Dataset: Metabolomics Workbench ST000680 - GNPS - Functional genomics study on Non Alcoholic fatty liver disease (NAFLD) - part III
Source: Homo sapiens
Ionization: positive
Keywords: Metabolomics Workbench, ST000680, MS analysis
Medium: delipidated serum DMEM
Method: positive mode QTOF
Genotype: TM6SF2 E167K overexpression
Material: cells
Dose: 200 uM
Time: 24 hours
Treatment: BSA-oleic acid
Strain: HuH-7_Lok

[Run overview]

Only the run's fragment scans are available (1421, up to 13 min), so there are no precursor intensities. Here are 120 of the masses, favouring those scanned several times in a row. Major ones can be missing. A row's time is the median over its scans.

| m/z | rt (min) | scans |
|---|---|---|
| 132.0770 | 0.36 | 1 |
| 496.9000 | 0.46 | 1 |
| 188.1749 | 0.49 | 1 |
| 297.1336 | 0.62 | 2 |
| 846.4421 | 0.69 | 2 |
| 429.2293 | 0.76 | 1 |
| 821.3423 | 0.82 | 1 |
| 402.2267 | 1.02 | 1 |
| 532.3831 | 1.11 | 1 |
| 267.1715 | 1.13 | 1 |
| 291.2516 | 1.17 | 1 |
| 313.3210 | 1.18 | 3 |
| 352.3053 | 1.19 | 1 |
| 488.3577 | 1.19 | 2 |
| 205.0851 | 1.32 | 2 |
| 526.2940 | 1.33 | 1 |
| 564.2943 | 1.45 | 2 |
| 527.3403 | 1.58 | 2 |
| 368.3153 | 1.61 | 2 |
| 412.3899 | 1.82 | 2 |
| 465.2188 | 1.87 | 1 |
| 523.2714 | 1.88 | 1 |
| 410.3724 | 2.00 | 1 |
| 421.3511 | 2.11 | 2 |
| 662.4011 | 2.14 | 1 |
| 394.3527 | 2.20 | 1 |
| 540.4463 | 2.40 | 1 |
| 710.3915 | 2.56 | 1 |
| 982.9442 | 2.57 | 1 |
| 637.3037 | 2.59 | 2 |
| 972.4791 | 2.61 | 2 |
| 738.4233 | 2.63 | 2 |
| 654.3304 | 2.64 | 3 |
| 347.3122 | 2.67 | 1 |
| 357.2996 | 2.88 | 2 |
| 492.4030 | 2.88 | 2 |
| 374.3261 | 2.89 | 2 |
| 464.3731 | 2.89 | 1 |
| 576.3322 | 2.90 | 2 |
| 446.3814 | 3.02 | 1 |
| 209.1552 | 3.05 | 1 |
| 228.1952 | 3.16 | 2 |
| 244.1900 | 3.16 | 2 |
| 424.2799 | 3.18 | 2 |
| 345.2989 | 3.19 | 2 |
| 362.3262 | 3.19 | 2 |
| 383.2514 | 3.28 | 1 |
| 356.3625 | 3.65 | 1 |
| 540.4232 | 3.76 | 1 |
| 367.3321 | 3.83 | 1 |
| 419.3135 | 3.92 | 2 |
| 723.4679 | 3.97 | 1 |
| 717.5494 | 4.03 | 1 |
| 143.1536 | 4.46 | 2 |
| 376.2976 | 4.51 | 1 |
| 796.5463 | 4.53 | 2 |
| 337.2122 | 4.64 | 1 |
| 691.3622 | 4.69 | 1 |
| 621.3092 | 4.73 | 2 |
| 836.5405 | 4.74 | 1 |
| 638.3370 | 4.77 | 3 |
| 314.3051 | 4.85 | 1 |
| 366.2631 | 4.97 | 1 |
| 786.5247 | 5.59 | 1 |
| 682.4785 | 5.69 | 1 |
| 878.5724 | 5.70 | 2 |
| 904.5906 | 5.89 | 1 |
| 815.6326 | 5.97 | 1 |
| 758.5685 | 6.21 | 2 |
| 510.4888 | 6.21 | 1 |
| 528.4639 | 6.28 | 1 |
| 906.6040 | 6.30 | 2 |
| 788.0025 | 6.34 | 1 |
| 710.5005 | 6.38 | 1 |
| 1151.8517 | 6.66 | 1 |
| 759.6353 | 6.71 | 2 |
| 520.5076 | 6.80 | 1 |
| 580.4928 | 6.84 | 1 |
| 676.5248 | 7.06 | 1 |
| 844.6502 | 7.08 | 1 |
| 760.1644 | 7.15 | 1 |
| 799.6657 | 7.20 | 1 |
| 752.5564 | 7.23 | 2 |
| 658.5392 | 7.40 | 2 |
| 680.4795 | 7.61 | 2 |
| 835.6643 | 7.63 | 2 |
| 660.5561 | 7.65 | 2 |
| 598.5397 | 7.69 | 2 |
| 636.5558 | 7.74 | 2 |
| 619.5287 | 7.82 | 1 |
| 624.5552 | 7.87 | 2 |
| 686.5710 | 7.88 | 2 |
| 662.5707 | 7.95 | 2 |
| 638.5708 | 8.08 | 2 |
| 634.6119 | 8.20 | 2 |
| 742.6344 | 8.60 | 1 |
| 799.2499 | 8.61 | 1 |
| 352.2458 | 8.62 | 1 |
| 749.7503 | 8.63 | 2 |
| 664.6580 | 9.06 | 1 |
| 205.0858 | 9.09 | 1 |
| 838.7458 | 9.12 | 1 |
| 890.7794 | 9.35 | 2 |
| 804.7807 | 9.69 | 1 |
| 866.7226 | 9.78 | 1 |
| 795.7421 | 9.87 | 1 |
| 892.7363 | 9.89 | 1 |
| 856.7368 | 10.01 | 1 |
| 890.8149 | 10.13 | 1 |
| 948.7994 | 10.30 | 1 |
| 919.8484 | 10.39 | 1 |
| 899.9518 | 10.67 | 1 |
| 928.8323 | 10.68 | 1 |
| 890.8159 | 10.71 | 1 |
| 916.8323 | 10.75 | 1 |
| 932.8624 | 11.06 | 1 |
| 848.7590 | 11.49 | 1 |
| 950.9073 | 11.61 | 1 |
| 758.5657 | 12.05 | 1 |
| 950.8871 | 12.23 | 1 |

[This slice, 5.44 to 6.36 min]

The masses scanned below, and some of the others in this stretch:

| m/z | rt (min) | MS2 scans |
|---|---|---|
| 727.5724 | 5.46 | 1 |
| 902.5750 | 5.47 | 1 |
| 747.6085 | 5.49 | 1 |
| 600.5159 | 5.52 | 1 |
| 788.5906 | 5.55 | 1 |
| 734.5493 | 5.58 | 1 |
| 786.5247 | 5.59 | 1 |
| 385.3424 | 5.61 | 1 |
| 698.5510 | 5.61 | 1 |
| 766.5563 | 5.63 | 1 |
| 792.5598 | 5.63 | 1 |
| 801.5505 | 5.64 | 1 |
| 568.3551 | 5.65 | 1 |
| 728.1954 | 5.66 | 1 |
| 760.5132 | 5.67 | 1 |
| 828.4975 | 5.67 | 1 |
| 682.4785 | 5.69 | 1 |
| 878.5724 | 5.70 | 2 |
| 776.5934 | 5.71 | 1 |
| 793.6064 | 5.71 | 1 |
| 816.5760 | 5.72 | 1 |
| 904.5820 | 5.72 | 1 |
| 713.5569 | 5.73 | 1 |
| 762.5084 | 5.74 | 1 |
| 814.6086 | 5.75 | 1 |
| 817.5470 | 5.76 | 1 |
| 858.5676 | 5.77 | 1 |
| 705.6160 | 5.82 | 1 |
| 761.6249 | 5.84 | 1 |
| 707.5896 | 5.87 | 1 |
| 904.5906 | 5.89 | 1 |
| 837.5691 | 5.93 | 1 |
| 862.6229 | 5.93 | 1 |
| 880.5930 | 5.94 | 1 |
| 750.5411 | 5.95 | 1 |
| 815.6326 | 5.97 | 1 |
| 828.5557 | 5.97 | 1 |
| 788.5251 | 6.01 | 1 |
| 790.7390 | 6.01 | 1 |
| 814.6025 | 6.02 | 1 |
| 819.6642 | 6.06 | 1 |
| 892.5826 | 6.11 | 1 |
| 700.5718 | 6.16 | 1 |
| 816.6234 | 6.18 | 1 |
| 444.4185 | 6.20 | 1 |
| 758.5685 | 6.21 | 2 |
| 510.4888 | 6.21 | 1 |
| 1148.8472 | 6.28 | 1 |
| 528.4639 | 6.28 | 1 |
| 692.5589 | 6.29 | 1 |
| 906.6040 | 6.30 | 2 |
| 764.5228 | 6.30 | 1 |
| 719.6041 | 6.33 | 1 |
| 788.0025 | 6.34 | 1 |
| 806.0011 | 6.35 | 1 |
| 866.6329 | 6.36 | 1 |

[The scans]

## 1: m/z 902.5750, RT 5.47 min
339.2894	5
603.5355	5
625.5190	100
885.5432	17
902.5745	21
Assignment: C47H85NO13P+; most likely C47H81O13P as [M+NH4]+. No structure assigned.
Peak assignments: 902.5745 = precursor; 885.5432 = C47H82O13P+; 603.5355 = C39H71O4+; 339.2894 = C21H39O3+

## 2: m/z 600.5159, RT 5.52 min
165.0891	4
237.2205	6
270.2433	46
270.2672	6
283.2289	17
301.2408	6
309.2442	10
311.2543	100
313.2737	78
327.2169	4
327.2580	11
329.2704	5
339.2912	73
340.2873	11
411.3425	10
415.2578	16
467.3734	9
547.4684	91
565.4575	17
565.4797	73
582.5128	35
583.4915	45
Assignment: The ion is C35H70NO6+.
Peak assignments: 583.4915 = C35H67O6+; 582.5128 = C35H68NO5+; 565.4797 = C35H65O5+; 547.4684 = C35H63O4+; 339.2912 = C21H39O3+; 327.2169 = C18H31O5+; 313.2737 = C19H37O3+; 283.2289 = C20H29N+•; 270.2433 = C16H32NO2+; 237.2205 = C16H29O+

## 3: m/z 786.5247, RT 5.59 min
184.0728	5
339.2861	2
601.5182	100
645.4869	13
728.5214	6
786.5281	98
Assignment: phosphatidylserine; PS 36:3; C42H76NO10P; [M+H]+. Only the total of carbons and double bonds is known.
Peak assignments: 786.5281 = precursor; 728.5214 = C40H75NO8P+; 645.4869 = C36H70O7P+; 601.5182 = C39H69O4+

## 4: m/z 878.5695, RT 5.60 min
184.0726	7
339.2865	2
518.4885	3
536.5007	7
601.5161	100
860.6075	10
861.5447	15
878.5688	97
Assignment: PI 36:3, C45H81O13P, [M+NH4]+; phosphatidylinositol by its class-specific fragments.
Peak assignments: 878.5688 = precursor; 861.5447 = C45H82O13P+; 601.5161 = C39H69O4+; 536.5007 = C34H66NO3+

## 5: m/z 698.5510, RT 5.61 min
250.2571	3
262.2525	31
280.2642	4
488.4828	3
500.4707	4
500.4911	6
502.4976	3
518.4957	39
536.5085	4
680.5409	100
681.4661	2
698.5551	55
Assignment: Tentatively the lipid HexCer 34:2;O2 (C40H75NO8, [M+H]+).
Peak assignments: 698.5551 = precursor; 680.5409 = C40H74NO7+; 518.4957 = C34H64NO2+; 280.2642 = C18H34NO+; 262.2525 = C18H32N+

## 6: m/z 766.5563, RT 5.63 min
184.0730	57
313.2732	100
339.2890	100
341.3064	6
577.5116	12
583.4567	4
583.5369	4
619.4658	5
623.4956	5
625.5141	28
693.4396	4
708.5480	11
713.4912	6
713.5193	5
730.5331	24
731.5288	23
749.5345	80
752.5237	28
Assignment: The ion is C40H81NO10P+.
Peak assignments: 749.5345 = C40H78O10P+; 730.5331 = C40H77NO8P+; 625.5141 = C34H74O7P+; 583.4567 = C34H63O7+; 341.3064 = C21H41O3+; 339.2890 = C21H39O3+; 313.2732 = C19H37O3+; 184.0730 = C5H15NO4P+

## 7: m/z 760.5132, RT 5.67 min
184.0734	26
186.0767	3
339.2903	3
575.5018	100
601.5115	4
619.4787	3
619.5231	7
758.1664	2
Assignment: [M+H]+ of PS 34:2, C40H74NO10P (rule-based lipid annotation). Only the total of carbons and double bonds is known.
Peak assignments: 619.5231 = C39H72O3P+; 575.5018 = C37H67O4+

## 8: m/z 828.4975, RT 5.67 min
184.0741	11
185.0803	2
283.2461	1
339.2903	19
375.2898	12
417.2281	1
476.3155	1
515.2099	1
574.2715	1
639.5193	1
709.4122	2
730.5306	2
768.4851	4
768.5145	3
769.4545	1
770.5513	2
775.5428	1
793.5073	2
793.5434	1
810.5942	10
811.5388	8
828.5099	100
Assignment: The ion is C41H76NNaO12P+. This ion alone may not settle the call.
Peak assignments: 574.2715 = C25H46NNaO10P+; 476.3155 = C24H47NO6P+; 417.2281 = C24H33O6+; 375.2898 = C24H39O3+; 339.2903 = C21H39O3+

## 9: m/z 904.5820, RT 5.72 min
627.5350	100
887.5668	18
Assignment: C47H87NO13P+; most likely C47H83O13P as [M+NH4]+. No structure assigned.
Peak assignments: 887.5668 = C47H84O13P+; 627.5350 = C41H71O4+

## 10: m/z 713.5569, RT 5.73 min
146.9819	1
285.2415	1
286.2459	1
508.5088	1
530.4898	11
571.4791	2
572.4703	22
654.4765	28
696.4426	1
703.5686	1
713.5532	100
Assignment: The ion is C38H79N2NaO6P+.

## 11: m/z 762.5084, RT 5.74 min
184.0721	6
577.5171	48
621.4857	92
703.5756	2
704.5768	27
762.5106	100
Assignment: Best ion formula, uncertain: C43H73NO8P+. This scan alone may not settle the call.

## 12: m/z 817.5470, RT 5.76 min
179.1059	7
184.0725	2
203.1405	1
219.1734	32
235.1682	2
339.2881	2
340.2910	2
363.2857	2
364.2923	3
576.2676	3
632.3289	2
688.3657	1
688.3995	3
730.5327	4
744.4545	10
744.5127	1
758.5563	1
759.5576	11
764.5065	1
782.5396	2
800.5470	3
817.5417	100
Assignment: The ion is C48H73N4O7+.
Peak assignments: 817.5417 = precursor; 759.5576 = C47H73N3O5+•; 744.4545 = C44H62N3O7+; 688.3995 = C40H54N3O7+; 632.3289 = C36H46N3O7+; 576.2676 = C32H38N3O7+; 363.2857 = C18H39N2O5+; 339.2881 = C21H39O3+; 235.1682 = C15H23O2+; 219.1734 = C15H23O+; 179.1059 = C11H15O2+
Candidates for C48H69N3O7 [M+NH4]+, with the chance of each: CC(C)(C)c1cc(Cn2c(=O)n(Cc3cc(C(C)(C)C)c(O)c(C(C)(C)C)c3)c(=O)n(Cc3cc(C(C)(C)C)c(O)c(C(C)(C)CO)c3)c2=O)cc(C(C)(C)C)c1O (in silico): 0.08; CC(C)(C)c1cc(Cn2c(=O)n(Cc3cc(C(C)(C)C)c(O)c(C(C)(C)C)c3)c(=O)n(Cc3cc(C(C)(C)C)c(O)c(C(C)(C)C)c3O)c2=O)cc(C(C)(C)C)c1O (in silico): 0.06; other: 0.86

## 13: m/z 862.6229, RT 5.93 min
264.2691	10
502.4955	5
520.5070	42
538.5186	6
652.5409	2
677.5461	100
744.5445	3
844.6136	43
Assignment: C46H88NO13+; most likely C46H87NO13 as [M+H]+. No structure assigned.
Peak assignments: 844.6136 = C46H86NO12+; 538.5186 = C34H68NO3+; 520.5070 = C34H66NO2+; 502.4955 = C34H64NO+; 264.2691 = C18H34N+

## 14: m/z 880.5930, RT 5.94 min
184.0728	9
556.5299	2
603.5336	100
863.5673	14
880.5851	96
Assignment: Lipid: PI 36:2 (C45H83O13P, [M+NH4]+).
Peak assignments: 880.5851 = precursor; 863.5673 = C45H84O13P+; 603.5336 = C39H71O4+

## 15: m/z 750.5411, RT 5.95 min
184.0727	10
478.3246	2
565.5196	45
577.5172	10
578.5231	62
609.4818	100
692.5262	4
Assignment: Best ion formula, uncertain: C43H77NO7P+.
Peak assignments: 577.5172 = C37H69O4+; 565.5196 = C36H69O4+; 184.0727 = C5H15NO4P+

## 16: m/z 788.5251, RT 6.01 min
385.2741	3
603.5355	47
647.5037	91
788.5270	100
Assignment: Fragments are those of a phosphatidylethanolamine. Mass fits PE 40:8, C45H74NO8P, as [M+H]+. Only the total of carbons and double bonds is known.
Peak assignments: 788.5270 = precursor; 647.5037 = C43H67O4+; 603.5355 = C39H71O4+

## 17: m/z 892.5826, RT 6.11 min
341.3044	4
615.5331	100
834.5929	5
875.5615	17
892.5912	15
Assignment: Likely the lipid PI 37:3 (C46H83O13P, [M+NH4]+).
Peak assignments: 892.5912 = precursor; 875.5615 = C46H84O13P+; 615.5331 = C40H71O4+

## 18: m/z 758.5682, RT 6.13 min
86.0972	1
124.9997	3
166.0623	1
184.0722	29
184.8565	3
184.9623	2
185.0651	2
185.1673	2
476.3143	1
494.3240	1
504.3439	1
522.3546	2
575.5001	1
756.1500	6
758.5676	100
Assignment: Level 3: PC 34:2 | C42H80NO8P | [M+H]+. Only the total of carbons and double bonds is known.
Peak assignments: 758.5676 = precursor; 575.5001 = C37H67O4+; 522.3546 = C26H53NO7P+; 494.3240 = C24H49NO7P+; 184.0722 = C5H15NO4P+; 124.9997 = C2H6O4P+; 86.0972 = C5H12N+

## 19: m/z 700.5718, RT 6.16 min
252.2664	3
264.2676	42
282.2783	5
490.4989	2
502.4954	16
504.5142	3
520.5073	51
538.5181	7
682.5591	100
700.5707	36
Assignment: Lipid: HexCer 18:1;O2/16:0 (C40H77NO8, [M+H]+).
Peak assignments: 700.5707 = precursor; 682.5591 = C40H76NO7+; 538.5181 = C34H68NO3+; 520.5073 = C34H66NO2+; 502.4954 = C34H64NO+; 282.2783 = C18H36NO+; 264.2676 = C18H34N+

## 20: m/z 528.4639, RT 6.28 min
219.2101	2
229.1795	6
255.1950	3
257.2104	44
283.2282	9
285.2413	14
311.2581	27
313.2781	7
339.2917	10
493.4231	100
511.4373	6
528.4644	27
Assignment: Level 3: DG 12:0_16:1 | C31H58O5 | [M+NH4]+. Double-bond positions are not determined.
Peak assignments: 528.4644 = precursor; 511.4373 = C31H59O5+; 493.4231 = C31H57O4+; 311.2581 = C19H35O3+; 285.2413 = C17H33O3+; 283.2282 = C17H31O3+; 257.2104 = C15H29O3+; 229.1795 = C13H25O3+

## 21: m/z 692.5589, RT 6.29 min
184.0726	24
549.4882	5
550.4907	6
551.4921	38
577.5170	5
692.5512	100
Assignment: [M+H]+ of PC O-30:0, C38H78NO7P (rule-based lipid annotation).
Peak assignments: 692.5512 = precursor; 577.5170 = C37H69O4+; 549.4882 = C35H65O4+; 184.0726 = C5H15NO4P+

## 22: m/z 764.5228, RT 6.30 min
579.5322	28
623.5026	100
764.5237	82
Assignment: The ion is C43H75NO8P+. Class: Glycerophospholipids.
Peak assignments: 764.5237 = precursor; 623.5026 = C41H67O4+; 579.5322 = C37H71O4+

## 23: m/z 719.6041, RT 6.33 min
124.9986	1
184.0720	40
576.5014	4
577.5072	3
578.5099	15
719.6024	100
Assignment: [M+H]+ of SM 35:0;O2, C40H83N2O6P (rule-based lipid annotation).
Peak assignments: 719.6024 = precursor; 184.0720 = C5H15NO4P+

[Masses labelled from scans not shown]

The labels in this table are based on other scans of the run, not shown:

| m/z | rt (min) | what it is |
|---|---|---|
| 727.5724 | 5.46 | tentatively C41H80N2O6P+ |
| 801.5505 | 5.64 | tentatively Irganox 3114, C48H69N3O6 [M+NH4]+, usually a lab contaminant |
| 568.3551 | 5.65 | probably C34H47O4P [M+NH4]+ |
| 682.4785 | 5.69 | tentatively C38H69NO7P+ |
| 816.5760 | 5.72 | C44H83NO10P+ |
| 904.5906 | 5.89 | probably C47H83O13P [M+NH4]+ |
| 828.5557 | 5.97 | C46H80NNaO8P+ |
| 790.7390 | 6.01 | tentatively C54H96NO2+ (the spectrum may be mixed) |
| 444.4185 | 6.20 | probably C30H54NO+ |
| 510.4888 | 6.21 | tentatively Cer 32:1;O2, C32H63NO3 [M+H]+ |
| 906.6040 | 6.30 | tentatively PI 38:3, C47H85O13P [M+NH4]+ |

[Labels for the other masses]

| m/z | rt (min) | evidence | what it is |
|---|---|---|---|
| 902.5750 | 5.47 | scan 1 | probably C47H81O13P [M+NH4]+ |
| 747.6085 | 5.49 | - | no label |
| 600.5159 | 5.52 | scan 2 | C35H70NO6+ |
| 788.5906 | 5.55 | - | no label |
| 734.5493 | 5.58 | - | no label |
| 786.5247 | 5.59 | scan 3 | PS 36:3, C42H76NO10P [M+H]+ |
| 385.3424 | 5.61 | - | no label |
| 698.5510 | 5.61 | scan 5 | tentatively HexCer 34:2;O2, C40H75NO8 [M+H]+ |
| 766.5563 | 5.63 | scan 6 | C40H81NO10P+ |
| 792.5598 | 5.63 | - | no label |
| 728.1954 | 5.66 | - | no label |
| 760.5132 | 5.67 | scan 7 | PS 34:2, C40H74NO10P [M+H]+ |
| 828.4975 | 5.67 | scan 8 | probably C41H76NNaO12P+ |
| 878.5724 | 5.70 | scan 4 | PI 36:3, C45H81O13P [M+NH4]+ |
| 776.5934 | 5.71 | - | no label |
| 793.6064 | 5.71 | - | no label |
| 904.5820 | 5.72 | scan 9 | probably C47H83O13P [M+NH4]+ |
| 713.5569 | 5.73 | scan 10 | C38H79N2NaO6P+ |
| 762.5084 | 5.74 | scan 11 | tentatively C43H73NO8P+ |
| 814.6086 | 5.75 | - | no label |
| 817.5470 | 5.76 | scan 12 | C48H73N4O7+ |
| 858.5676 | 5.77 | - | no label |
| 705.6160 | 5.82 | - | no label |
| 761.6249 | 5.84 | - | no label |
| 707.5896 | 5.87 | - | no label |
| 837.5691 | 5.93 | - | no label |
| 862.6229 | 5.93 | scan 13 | probably C46H87NO13 [M+H]+ |
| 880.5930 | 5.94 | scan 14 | PI 36:2, C45H83O13P [M+NH4]+ |
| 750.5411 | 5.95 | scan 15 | tentatively C43H77NO7P+ |
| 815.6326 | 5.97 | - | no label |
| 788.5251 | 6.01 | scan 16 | PE 40:8, C45H74NO8P [M+H]+ |
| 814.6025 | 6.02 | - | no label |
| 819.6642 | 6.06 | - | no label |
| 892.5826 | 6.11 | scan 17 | likely PI 37:3, C46H83O13P [M+NH4]+ |
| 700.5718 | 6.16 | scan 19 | HexCer 18:1;O2/16:0, C40H77NO8 [M+H]+ |
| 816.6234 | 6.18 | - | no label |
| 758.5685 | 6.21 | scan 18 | PC 34:2, C42H80NO8P [M+H]+ |
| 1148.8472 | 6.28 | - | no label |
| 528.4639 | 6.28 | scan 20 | DG 12:0_16:1, C31H58O5 [M+NH4]+ |
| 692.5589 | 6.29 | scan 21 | PC O-30:0, C38H78NO7P [M+H]+ |
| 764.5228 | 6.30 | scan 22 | C43H75NO8P+ |
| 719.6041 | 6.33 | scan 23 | SM 35:0;O2, C40H83N2O6P [M+H]+ |
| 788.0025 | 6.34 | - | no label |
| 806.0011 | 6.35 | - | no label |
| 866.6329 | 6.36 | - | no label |